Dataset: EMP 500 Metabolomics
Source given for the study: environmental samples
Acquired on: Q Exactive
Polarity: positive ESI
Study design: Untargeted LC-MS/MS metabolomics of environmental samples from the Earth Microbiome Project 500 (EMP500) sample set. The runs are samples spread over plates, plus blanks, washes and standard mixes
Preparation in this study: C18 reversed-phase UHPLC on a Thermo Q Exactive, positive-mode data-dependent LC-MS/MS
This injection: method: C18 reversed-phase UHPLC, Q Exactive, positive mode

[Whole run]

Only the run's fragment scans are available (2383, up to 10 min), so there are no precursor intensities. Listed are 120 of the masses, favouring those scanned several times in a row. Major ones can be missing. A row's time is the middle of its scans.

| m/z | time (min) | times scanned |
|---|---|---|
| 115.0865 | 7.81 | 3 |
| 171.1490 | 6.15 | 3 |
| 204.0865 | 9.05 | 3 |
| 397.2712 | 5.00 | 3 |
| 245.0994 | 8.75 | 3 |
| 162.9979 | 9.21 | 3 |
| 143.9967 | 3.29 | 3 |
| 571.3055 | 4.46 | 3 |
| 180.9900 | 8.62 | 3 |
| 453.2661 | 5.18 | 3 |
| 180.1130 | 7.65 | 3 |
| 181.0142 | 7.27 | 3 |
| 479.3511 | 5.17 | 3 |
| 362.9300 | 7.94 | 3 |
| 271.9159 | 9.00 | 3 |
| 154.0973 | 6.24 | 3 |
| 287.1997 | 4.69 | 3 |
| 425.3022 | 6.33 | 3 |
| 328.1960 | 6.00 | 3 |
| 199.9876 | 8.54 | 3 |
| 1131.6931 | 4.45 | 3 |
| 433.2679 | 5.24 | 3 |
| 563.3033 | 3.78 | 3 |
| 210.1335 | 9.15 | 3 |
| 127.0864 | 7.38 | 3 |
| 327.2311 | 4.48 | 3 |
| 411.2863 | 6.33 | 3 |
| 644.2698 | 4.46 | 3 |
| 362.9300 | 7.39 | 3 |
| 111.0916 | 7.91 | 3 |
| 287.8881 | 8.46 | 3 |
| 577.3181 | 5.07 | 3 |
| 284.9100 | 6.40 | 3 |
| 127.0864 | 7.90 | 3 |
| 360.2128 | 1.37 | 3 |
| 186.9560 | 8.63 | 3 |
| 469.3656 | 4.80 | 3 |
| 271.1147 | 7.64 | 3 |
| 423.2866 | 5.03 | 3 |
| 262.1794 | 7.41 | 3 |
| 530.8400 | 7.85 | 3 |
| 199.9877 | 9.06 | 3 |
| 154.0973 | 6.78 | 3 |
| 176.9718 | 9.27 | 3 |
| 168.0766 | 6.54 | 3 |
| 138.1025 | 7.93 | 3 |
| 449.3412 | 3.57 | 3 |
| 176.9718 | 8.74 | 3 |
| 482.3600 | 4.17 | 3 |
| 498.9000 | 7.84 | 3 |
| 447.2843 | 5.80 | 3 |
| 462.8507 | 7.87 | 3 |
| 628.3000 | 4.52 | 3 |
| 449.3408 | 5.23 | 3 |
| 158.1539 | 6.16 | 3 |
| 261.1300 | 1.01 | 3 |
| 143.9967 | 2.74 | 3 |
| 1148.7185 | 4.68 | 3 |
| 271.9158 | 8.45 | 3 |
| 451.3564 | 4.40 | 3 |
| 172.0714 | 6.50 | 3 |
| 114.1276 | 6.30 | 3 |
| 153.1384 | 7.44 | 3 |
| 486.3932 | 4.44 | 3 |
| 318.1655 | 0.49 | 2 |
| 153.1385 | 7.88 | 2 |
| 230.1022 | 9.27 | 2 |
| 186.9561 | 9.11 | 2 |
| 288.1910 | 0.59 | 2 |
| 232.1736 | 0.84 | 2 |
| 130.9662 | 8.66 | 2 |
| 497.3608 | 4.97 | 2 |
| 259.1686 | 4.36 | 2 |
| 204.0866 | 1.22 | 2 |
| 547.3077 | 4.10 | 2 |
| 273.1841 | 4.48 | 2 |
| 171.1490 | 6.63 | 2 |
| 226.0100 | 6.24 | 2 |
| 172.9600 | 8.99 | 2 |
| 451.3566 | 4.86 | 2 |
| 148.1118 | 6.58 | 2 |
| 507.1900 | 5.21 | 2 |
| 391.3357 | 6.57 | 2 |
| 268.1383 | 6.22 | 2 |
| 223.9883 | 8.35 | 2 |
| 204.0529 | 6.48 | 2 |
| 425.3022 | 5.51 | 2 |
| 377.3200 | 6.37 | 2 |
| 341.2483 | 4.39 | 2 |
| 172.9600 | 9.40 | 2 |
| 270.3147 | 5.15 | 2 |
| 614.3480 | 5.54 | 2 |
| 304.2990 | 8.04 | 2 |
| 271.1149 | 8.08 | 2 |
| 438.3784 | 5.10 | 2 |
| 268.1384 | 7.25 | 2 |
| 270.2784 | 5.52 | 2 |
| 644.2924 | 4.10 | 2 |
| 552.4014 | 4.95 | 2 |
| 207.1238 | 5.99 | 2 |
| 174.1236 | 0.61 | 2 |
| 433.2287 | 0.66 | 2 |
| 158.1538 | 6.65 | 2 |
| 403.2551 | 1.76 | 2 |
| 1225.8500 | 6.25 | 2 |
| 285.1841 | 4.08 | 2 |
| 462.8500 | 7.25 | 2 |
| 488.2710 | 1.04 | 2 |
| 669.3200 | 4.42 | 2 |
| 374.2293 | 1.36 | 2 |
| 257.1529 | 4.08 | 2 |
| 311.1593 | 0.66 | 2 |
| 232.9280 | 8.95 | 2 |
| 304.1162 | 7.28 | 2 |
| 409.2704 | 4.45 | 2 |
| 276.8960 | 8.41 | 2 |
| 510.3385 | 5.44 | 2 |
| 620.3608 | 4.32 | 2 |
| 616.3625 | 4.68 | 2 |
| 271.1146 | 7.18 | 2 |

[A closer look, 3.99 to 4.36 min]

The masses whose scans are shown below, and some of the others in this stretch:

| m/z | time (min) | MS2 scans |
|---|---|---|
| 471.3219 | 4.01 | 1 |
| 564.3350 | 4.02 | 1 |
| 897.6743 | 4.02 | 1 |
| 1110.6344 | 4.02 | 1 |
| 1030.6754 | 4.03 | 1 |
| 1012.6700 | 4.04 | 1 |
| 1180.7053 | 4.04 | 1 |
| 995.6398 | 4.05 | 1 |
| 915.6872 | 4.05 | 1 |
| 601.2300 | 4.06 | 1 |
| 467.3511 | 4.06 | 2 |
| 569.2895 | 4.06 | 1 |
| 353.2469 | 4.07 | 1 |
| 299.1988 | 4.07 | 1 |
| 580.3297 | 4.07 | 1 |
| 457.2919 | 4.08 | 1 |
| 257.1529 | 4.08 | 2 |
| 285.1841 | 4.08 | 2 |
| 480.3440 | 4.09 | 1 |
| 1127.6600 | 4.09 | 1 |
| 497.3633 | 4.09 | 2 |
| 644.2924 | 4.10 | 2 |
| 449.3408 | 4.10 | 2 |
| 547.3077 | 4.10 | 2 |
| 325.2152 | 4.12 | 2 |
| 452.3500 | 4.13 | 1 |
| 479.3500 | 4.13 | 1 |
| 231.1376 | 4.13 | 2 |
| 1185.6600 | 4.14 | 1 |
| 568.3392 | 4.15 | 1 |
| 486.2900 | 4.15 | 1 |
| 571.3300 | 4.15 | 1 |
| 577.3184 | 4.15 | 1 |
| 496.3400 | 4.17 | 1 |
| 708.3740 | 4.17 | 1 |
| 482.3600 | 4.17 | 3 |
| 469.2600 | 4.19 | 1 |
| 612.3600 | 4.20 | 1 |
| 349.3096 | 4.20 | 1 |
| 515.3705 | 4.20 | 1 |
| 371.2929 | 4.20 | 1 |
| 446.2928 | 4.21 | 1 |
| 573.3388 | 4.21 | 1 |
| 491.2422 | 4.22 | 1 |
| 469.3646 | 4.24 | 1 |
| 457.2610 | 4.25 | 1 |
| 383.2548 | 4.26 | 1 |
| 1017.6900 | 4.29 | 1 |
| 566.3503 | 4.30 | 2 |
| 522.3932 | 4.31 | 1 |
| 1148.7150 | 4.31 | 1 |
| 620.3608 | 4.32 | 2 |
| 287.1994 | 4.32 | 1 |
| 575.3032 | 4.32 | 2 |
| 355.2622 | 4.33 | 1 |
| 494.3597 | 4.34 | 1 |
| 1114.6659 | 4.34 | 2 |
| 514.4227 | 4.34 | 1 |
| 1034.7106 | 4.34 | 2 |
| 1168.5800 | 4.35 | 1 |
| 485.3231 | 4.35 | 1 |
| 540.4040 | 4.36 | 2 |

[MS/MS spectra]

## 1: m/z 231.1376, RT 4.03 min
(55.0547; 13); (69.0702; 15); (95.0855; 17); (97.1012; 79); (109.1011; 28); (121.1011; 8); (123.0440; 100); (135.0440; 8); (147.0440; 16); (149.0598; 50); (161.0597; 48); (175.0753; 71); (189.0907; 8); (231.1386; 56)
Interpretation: The ion is C15H19O2+.
Assigned peaks:
m/z 55.0547 C4H7+
m/z 69.0702 C5H9+
m/z 95.0855 C7H11+
m/z 97.1012 C7H13+
m/z 109.1011 C8H13+
m/z 121.1011 C9H13+
m/z 123.0440 C7H7O2+
m/z 135.0440 C8H7O2+ loss of C7H12
m/z 147.0440 C9H7O2+ loss of C6H12
m/z 149.0598 C9H9O2+ loss of C6H10
m/z 161.0597 C10H9O2+ loss of C5H10
m/z 175.0753 C11H11O2+ loss of C4H8
m/z 189.0907 C12H13O2+ loss of C3H6
m/z 231.1386 precursor

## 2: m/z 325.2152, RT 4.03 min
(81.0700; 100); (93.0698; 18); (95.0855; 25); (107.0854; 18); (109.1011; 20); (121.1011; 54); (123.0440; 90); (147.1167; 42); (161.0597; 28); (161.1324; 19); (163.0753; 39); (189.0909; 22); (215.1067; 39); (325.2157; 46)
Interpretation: Ion formula probably C22H29O2+.
Assigned peaks:
m/z 81.0700 C6H9+
m/z 93.0698 C7H9+
m/z 95.0855 C7H11+
m/z 107.0854 C8H11+
m/z 109.1011 C8H13+
m/z 121.1011 C9H13+
m/z 123.0440 C7H7O2+
m/z 147.1167 C11H15+
m/z 161.0597 C10H9O2+
m/z 161.1324 C12H17+
m/z 163.0753 C10H11O2+
m/z 189.0909 C12H13O2+
m/z 215.1067 C14H15O2+
m/z 325.2157 precursor

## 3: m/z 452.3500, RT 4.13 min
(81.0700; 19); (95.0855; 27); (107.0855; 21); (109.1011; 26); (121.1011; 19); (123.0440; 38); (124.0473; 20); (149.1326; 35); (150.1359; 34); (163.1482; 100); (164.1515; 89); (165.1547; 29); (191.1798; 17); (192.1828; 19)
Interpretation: By mass alone: 163.1482 C12H19+, 149.1326 C11H17+, 121.1011 C9H13+, 109.1011 C8H13+, 107.0855 C8H11+, 95.0855 C7H11+, 81.0700 C6H9+.

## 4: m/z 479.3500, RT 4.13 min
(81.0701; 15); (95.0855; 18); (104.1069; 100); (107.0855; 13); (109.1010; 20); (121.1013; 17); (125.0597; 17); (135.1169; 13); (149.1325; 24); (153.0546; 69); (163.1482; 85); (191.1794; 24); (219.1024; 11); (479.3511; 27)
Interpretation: Formula candidates: C24H51N2O5S+ 0.08. By mass alone: 163.1482 C12H19+, 149.1325 C11H17+, 135.1169 C10H15+, 125.0597 C7H9O2+, 121.1013 C9H13+, 109.1010 C8H13+, 107.0855 C8H11+, 104.1069 C5H14NO+, 95.0855 C7H11+, 81.0701 C6H9+. Often a marker: 104.1069 (choline); isomers are possible.

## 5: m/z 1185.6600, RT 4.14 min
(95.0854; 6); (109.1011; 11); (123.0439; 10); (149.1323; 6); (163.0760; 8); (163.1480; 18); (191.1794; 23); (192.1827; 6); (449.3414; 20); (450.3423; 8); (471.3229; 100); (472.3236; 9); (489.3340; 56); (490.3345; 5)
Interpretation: C68H94N2NaO14+; most likely C34H47NO7 as [2M+Na]+. No structure assigned. This ion alone may not settle the call.
Assigned peaks:
m/z 95.0854 C7H11+
m/z 109.1011 C8H13+
m/z 123.0439 C7H7O2+
m/z 149.1323 C11H17+
m/z 163.0760 C10H11O2+
m/z 163.1480 C12H19+
m/z 191.1794 C14H23+
m/z 449.3414 C31H45O2+

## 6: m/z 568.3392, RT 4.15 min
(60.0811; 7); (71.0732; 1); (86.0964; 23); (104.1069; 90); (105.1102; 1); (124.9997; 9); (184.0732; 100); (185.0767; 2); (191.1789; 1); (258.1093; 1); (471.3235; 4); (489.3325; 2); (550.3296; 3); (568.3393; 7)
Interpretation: lysophosphatidylcholine; LPC 22:6; C30H50NO7P; [M+H]+. Double-bond position and branching are not determined.
Assigned peaks:
m/z 60.0811 C3H10N+
m/z 86.0964 C5H12N+
m/z 104.1069 C5H14NO+
m/z 124.9997 C2H6O4P+
m/z 184.0732 C5H15NO4P+
m/z 471.3235 C26H48O5P+ loss of C4H3NO2
m/z 568.3393 precursor

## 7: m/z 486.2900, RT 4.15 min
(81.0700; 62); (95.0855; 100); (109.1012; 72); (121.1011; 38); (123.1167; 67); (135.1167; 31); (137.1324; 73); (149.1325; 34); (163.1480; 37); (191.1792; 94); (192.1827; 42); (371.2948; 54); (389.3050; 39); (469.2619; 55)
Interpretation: C25H44NO6S+; most likely C25H40O6S as [M+NH4]+. No structure assigned.
Structure candidates for C25H40O6S [M+NH4]+, most likely first:
0.07 halisulfate 9, CC1CCC2C(=CCCC2(C)C)C1(C)CCC(CCCC1=CC(=O)OC1)COS(=O)(=O)O
0.05 CC1CCC2C(=CCCC2(C)C)C1(C)CCC(CCCC1=CCOC1=O)COS(=O)(=O)O
0.88 none of these
Assigned peaks:
m/z 81.0700 C6H9+
m/z 95.0855 C7H11+
m/z 109.1012 C8H13+
m/z 121.1011 C9H13+
m/z 123.1167 C9H15+
m/z 135.1167 C10H15+
m/z 137.1324 C10H17+
m/z 149.1325 C11H17+
m/z 163.1480 C12H19+
m/z 191.1792 C14H23+
m/z 389.3050 C25H41O3+ loss of H3NO3S
m/z 469.2619 C25H41O6S+ loss of NH3

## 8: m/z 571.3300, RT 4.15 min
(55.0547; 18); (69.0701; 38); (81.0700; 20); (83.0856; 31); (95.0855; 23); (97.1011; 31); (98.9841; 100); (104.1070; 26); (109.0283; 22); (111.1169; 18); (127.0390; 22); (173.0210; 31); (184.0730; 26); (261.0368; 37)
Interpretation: By mass alone: 127.0390 C6H7O3+, 111.1169 C8H15+, 104.1070 C5H14NO+, 97.1011 C7H13+, 95.0855 C7H11+, 83.0856 C6H11+, 81.0700 C6H9+, 69.0701 C5H9+, 55.0547 C4H7+. Often a marker: 104.1070 (choline); isomers are possible.

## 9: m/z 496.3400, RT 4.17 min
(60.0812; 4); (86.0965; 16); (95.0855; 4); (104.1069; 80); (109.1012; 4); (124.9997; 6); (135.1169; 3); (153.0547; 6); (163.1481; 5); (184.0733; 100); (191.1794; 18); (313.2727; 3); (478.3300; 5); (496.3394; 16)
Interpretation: Lipid: LPC 16:0 (C24H50NO7P, [M+H]+).
Assigned peaks:
m/z 86.0965 C5H12N+
m/z 95.0855 C7H11+
m/z 104.1069 C5H14NO+
m/z 124.9997 C2H6O4P+
m/z 153.0547 C8H9O3+
m/z 163.1481 C12H19+
m/z 184.0733 C5H15NO4P+
m/z 191.1794 C14H23+
m/z 478.3300 C24H49NO6P+ loss of H2O
m/z 496.3394 precursor

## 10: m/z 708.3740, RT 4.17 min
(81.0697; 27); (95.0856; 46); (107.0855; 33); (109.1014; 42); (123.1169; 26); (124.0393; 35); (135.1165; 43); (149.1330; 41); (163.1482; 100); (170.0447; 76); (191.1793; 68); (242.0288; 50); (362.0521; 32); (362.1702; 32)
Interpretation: Formula candidates: C40H54NO10+ 0.63. Top candidate: [M+H]+ of C40H53NO10. Under C40H54NO10+: assigned ions: 362.0521 C16H12NO9+, 242.0288 C9H8NO7+, 191.1793 C14H23+, 170.0447 C7H8NO4+, 163.1482 C12H19+, 149.1330 C11H17+, 135.1165 C10H15+, 124.0393 C6H6NO2+, 123.1169 C9H15+, 109.1014 C8H13+, 107.0855 C8H11+, 95.0856 C7H11+, 81.0697 C6H9+.

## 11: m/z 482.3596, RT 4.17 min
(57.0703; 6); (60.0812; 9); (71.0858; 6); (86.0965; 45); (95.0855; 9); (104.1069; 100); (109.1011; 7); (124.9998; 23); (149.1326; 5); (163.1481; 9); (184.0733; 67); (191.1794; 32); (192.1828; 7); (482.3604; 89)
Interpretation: Level 3: C24H52NO6P | [M+H]+ | LPC O-16:0 or isomer.
Assigned peaks:
m/z 57.0703 C4H9+
m/z 60.0812 C3H10N+
m/z 71.0858 C5H11+
m/z 86.0965 C5H12N+
m/z 104.1069 C5H14NO+
m/z 124.9998 C2H6O4P+
m/z 184.0733 C5H15NO4P+
m/z 482.3604 precursor

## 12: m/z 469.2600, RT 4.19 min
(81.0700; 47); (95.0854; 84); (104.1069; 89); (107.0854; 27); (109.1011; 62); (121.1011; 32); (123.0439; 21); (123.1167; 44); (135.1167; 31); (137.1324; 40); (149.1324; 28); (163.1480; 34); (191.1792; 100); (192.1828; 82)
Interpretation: Ion formula probably C25H41O6S+. This ion alone may not settle the call.
Assigned peaks:
m/z 81.0700 C6H9+
m/z 95.0854 C7H11+
m/z 107.0854 C8H11+
m/z 109.1011 C8H13+
m/z 121.1011 C9H13+
m/z 123.0439 C7H7O2+
m/z 123.1167 C9H15+
m/z 135.1167 C10H15+
m/z 137.1324 C10H17+
m/z 149.1324 C11H17+
m/z 163.1480 C12H19+
m/z 191.1792 C14H23+

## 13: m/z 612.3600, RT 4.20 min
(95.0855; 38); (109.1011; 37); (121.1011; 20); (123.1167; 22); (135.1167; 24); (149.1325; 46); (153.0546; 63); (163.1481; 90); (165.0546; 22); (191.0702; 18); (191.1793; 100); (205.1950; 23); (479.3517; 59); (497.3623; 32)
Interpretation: By mass alone: 163.1481 C12H19+, 149.1325 C11H17+, 135.1167 C10H15+, 123.1167 C9H15+, 121.1011 C9H13+, 109.1011 C8H13+, 95.0855 C7H11+.

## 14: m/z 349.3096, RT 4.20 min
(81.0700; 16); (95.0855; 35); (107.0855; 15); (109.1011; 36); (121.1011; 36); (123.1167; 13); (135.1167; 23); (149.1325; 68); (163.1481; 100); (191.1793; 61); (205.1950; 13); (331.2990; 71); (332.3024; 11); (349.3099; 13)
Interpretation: The ion is C23H41O2+.
Assigned peaks:
m/z 81.0700 C6H9+
m/z 95.0855 C7H11+
m/z 107.0855 C8H11+
m/z 109.1011 C8H13+
m/z 121.1011 C9H13+
m/z 123.1167 C9H15+
m/z 135.1167 C10H15+
m/z 149.1325 C11H17+
m/z 163.1481 C12H19+
m/z 191.1793 C14H23+
m/z 205.1950 C15H25+
m/z 331.2990 C23H39O+ loss of H2O
m/z 349.3099 precursor

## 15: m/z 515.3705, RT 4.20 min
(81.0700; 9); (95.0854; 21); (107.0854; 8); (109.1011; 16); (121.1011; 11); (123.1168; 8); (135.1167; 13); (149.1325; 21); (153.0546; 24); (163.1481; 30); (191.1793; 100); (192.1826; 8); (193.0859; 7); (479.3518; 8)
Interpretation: Ion formula probably C32H51O5+.
Assigned peaks:
m/z 81.0700 C6H9+
m/z 95.0854 C7H11+
m/z 107.0854 C8H11+
m/z 109.1011 C8H13+
m/z 121.1011 C9H13+
m/z 123.1168 C9H15+
m/z 135.1167 C10H15+
m/z 149.1325 C11H17+
m/z 153.0546 C8H9O3+
m/z 163.1481 C12H19+
m/z 191.1793 C14H23+
m/z 193.0859 C11H13O3+
m/z 479.3518 C32H47O3+ loss of 2 H2O

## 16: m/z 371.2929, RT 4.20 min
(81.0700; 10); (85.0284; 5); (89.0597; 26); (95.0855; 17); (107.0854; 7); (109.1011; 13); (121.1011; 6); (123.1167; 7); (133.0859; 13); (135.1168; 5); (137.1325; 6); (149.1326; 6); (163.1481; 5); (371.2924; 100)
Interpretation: The ion is C25H39O2+.
Assigned peaks:
m/z 81.0700 C6H9+
m/z 85.0284 C4H5O2+
m/z 95.0855 C7H11+
m/z 107.0854 C8H11+
m/z 109.1011 C8H13+
m/z 121.1011 C9H13+
m/z 123.1167 C9H15+
m/z 135.1168 C10H15+
m/z 137.1325 C10H17+
m/z 149.1326 C11H17+
m/z 163.1481 C12H19+
m/z 371.2924 precursor

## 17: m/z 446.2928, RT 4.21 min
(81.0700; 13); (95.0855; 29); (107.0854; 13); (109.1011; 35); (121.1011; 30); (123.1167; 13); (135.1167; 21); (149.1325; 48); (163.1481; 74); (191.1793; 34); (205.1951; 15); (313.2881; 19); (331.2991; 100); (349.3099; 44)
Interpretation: Formula candidates: C26H41ClN3O+ 0.11. By mass alone: 163.1481 C12H19+, 149.1325 C11H17+, 135.1167 C10H15+, 123.1167 C9H15+, 121.1011 C9H13+, 109.1011 C8H13+, 107.0854 C8H11+, 95.0855 C7H11+, 81.0700 C6H9+.

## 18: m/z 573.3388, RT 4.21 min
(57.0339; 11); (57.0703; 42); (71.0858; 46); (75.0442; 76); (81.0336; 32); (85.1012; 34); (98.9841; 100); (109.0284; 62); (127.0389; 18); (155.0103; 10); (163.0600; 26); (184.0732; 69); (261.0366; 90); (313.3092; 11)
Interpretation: Formula candidates: C26H54O11P+ 0.72; C31H50NaO8+ 0.26. Top candidate: [M+H]+ of C26H53O11P. Under C26H54O11P+: peaks explained: 313.3092 C20H41O2+, 261.0366 C6H14O9P+, 163.0600 C6H11O5+, 155.0103 C3H8O5P+, 127.0389 C6H7O3+, 109.0284 C6H5O2+, 98.9841 H4O4P+, 85.1012 C6H13+, 81.0336 C5H5O+, 75.0442 C3H7O2+, 71.0858 C5H11+, 57.0703 C4H9+, 57.0339 C3H5O+.

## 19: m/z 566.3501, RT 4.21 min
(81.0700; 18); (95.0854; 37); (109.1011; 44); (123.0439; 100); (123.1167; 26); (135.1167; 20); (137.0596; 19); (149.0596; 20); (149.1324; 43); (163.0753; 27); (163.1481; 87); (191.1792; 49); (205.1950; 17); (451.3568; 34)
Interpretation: C31H52NO6S+; most likely C31H48O6S as [M+NH4]+. No structure assigned. This ion alone may not settle the call.
Assigned peaks:
m/z 81.0700 C6H9+
m/z 95.0854 C7H11+
m/z 109.1011 C8H13+
m/z 123.0439 C7H7O2+
m/z 123.1167 C9H15+
m/z 135.1167 C10H15+
m/z 137.0596 C8H9O2+
m/z 149.0596 C9H9O2+
m/z 149.1324 C11H17+
m/z 163.0753 C10H11O2+
m/z 163.1481 C12H19+
m/z 191.1792 C14H23+
m/z 205.1950 C15H25+

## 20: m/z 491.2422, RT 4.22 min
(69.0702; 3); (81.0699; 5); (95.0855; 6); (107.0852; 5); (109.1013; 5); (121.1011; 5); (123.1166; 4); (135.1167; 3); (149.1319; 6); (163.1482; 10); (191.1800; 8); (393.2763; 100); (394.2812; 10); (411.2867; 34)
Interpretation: Ion formula probably C25H40NaO6S+.
Structure candidates for C25H40O6S [M+Na]+, most likely first:
0.32 halisulfate 9, CC1CCC2C(=CCCC2(C)C)C1(C)CCC(CCCC1=CC(=O)OC1)COS(=O)(=O)O
0.68 none of these
Assigned peaks:
m/z 81.0699 C6H9+
m/z 95.0855 C7H11+
m/z 107.0852 C8H11+
m/z 109.1013 C8H13+
m/z 121.1011 C9H13+
m/z 123.1166 C9H15+
m/z 149.1319 C11H17+
m/z 163.1482 C12H19+
m/z 191.1800 C14H23+
m/z 393.2763 C25H38NaO2+ loss of H2O4S
m/z 411.2867 C25H40NaO3+ loss of SO3

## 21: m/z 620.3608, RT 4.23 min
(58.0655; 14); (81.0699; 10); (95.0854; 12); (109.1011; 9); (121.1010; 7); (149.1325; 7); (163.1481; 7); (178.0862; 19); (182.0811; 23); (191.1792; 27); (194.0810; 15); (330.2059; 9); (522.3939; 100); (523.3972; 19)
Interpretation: Ion formula probably C30H54NO12+. This scan alone may not settle the call. Some main peaks are unassigned, so the spectrum may be mixed.

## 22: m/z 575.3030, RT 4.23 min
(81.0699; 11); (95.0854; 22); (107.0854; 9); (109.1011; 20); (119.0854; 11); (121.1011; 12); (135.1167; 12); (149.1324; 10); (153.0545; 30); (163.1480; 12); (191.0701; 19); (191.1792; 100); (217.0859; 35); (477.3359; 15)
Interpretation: Formula candidates: C32H47O7S+ 0.58; C28H47O12+ 0.18; C26H48NaO12+ 0.15. Top candidate: [M+H]+ of C32H46O7S. Under C32H47O7S+: peaks explained: 477.3359 C32H45O3+, 217.0859 C13H13O3+, 191.1792 C14H23+, 191.0701 C11H11O3+, 163.1480 C12H19+, 153.0545 C8H9O3+, 149.1324 C11H17+, 135.1167 C10H15+, 121.1011 C9H13+, 119.0854 C9H11+, 109.1011 C8H13+, 107.0854 C8H11+, 95.0854 C7H11+, 81.0699 C6H9+.

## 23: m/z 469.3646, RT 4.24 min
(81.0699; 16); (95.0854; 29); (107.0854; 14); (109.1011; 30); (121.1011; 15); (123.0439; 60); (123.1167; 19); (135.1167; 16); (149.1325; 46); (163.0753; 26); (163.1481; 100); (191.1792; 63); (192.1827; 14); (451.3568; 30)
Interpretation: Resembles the [M+H-H2O]+ spectrum of Allobetulin (CC1(C)CCC23CCC4(C)C(CCC5C6(C)CCC(O)C(C)(C)C6CCC54C)C2C1OC3, m/z 425.3778); the precursor differs by +CO2. That gives C31H49O3+. The formula is firmer than the structure.
Assigned peaks:
m/z 81.0699 C6H9+
m/z 95.0854 C7H11+
m/z 107.0854 C8H11+
m/z 109.1011 C8H13+
m/z 121.1011 C9H13+
m/z 123.0439 C7H7O2+
m/z 123.1167 C9H15+
m/z 135.1167 C10H15+
m/z 149.1325 C11H17+
m/z 163.0753 C10H11O2+
m/z 163.1481 C12H19+
m/z 191.1792 C14H23+
m/z 451.3568 C31H47O2+ loss of H2O

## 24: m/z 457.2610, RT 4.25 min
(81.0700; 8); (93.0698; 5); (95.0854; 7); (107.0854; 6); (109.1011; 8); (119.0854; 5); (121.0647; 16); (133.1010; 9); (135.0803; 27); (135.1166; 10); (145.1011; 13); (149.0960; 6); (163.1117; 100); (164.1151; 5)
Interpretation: Formula candidates: C24H41O6S+ 0.82. Under C24H41O6S+: assigned ions: 163.1117 C11H15O+, 149.0960 C10H13O+, 145.1011 C11H13+, 135.1166 C10H15+, 135.0803 C9H11O+, 133.1010 C10H13+, 121.0647 C8H9O+, 119.0854 C9H11+, 109.1011 C8H13+, 107.0854 C8H11+, 95.0854 C7H11+, 93.0698 C7H9+, 81.0700 C6H9+.

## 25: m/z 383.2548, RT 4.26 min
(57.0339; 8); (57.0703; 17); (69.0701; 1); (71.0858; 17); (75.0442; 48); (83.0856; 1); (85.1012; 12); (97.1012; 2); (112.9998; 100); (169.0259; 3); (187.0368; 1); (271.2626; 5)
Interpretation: Formula candidates: C18H40O6P+ 0.59; C23H36NaO3+ 0.13. Top candidate: [M+H]+ of C18H39O6P. Under C18H40O6P+: assigned product ions: 271.2626 C17H35O2+, 112.9998 CH6O4P+, 85.1012 C6H13+, 75.0442 C3H7O2+, 71.0858 C5H11+, 57.0703 C4H9+, 57.0339 C3H5O+.

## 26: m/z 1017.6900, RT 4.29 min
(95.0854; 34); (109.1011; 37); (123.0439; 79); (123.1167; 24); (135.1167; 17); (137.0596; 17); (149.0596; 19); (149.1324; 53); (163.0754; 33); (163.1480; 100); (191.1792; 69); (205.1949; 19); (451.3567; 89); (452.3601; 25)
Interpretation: By mass alone: 163.1480 C12H19+, 149.1324 C11H17+, 135.1167 C10H15+, 123.1167 C9H15+, 109.1011 C8H13+, 95.0854 C7H11+.

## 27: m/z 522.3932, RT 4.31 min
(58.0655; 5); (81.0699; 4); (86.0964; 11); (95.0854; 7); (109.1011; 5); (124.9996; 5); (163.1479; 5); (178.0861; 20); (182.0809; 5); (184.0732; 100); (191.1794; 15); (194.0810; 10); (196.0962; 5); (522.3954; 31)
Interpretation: Formula candidates: C27H57NO6P+ 0.11. By mass alone: 95.0854 C7H11+, 86.0964 C5H12N+, 58.0655 C3H8N+.

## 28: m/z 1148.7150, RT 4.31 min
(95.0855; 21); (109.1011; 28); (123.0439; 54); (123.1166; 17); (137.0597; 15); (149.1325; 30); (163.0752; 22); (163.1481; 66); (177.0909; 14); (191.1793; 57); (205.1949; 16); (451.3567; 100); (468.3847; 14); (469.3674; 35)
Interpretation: By mass alone: 163.1481 C12H19+, 149.1325 C11H17+, 123.1166 C9H15+, 109.1011 C8H13+, 95.0855 C7H11+.

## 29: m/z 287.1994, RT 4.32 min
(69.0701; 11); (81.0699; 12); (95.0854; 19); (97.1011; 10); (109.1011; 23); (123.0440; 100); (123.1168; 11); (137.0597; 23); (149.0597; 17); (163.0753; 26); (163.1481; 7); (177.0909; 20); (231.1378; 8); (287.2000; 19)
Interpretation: The ion is C19H27O2+.
Assigned peaks:
m/z 69.0701 C5H9+
m/z 81.0699 C6H9+
m/z 95.0854 C7H11+
m/z 97.1011 C7H13+
m/z 109.1011 C8H13+
m/z 123.0440 C7H7O2+
m/z 123.1168 C9H15+
m/z 137.0597 C8H9O2+
m/z 149.0597 C9H9O2+
m/z 163.0753 C10H11O2+
m/z 163.1481 C12H19+
m/z 177.0909 C11H13O2+
m/z 231.1378 C15H19O2+ loss of C4H8
m/z 287.2000 precursor

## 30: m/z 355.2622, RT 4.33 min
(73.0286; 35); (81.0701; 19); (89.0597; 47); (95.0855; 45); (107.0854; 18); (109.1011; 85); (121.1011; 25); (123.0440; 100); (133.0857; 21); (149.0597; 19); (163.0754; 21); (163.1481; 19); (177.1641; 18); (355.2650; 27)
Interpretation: The ion is C24H35O2+.
Structure candidates for C24H34O2 [M+H]+, most likely first:
0.23 CC(C)=CCC(C)=CCC(C)=CCCC1(C)CCc2cc(O)ccc2O1
0.77 none of these
Assigned peaks:
m/z 73.0286 C3H5O2+
m/z 81.0701 C6H9+
m/z 95.0855 C7H11+
m/z 107.0854 C8H11+
m/z 109.1011 C8H13+
m/z 121.1011 C9H13+
m/z 123.0440 C7H7O2+
m/z 149.0597 C9H9O2+
m/z 163.0754 C10H11O2+
m/z 163.1481 C12H19+
m/z 177.1641 C13H21+
m/z 355.2650 precursor

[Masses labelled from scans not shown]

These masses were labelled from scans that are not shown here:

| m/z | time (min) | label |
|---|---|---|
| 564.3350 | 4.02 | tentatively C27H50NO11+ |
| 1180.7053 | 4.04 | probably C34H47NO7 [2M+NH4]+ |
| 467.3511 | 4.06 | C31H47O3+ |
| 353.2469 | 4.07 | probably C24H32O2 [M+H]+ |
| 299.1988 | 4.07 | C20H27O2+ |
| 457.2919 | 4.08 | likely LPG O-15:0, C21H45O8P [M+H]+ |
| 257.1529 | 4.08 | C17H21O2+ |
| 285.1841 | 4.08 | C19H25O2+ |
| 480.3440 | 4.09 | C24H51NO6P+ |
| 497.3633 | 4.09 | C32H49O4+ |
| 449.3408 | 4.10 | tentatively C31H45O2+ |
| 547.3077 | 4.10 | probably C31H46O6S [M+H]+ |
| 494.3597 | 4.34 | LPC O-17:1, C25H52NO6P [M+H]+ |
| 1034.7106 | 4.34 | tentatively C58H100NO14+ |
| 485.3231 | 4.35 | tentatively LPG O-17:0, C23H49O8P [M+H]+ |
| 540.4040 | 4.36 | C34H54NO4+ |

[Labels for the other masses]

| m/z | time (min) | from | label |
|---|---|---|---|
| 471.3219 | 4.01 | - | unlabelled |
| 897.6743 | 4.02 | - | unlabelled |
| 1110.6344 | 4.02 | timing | probably [2M+NH4]+ of the molecule that gives 547.3077 (C31H46O6S) |
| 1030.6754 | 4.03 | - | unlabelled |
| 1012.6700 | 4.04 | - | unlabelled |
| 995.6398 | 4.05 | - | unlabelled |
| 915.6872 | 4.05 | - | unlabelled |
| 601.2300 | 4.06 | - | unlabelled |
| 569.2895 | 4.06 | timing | probably [M+Na]+ of the molecule that gives 547.3077 (C31H46O6S) |
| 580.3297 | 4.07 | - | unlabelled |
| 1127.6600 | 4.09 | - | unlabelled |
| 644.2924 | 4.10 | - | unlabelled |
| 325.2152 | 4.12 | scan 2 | tentatively C22H29O2+ |
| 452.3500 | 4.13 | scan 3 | unlabelled |
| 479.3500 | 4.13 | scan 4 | unlabelled |
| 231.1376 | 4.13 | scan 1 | C15H19O2+ |
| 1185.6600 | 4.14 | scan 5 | probably C34H47NO7 [2M+Na]+ |
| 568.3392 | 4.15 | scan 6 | LPC 22:6, C30H50NO7P [M+H]+ |
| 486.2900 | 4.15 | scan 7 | probably C25H40O6S [M+NH4]+ |
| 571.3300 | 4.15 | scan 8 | unlabelled |
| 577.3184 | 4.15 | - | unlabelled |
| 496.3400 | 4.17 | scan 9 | LPC 16:0, C24H50NO7P [M+H]+ |
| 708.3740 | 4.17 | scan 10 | unlabelled |
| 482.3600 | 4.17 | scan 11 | tentatively LPC O-16:0 or an isomer, C24H52NO6P [M+H]+ |
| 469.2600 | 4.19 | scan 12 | tentatively C25H41O6S+ |
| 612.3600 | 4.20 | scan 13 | unlabelled |
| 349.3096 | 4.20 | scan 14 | C23H41O2+ |
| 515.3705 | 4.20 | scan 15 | tentatively C32H51O5+ |
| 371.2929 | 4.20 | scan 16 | C25H39O2+ |
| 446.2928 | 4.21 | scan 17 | unlabelled |
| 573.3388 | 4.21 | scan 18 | unlabelled |
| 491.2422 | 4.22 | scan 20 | tentatively C25H40NaO6S+ |
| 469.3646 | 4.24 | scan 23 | C31H49O3+ |
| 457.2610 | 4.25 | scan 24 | unlabelled |
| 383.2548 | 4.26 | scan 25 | unlabelled |
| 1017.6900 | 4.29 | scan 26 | unlabelled |
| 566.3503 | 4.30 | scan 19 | probably C31H48O6S [M+NH4]+ |
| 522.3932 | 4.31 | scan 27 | unlabelled |
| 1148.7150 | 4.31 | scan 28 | unlabelled |
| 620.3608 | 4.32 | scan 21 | tentatively C30H54NO12+ (the spectrum may be mixed) |
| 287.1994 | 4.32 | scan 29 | C19H27O2+ |
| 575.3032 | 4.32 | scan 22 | unlabelled |
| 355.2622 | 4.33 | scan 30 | C24H35O2+ |
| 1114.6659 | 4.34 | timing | probably [2M+NH4]+ of the molecule that gives 566.3503 (C31H48O6S) |
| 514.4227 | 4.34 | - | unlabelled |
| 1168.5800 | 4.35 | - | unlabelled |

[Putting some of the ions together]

- At 4.10 min, 3 masses probably come from one molecule, C31H46O6S: 547.3077 [M+H]+, 569.2895 [M+Na]+ and 1110.6344 [2M+NH4]+.
- At 4.30 min, 2 masses probably come from one molecule, C31H48O6S: 566.3503 [M+NH4]+ and 1114.6659 [2M+NH4]+.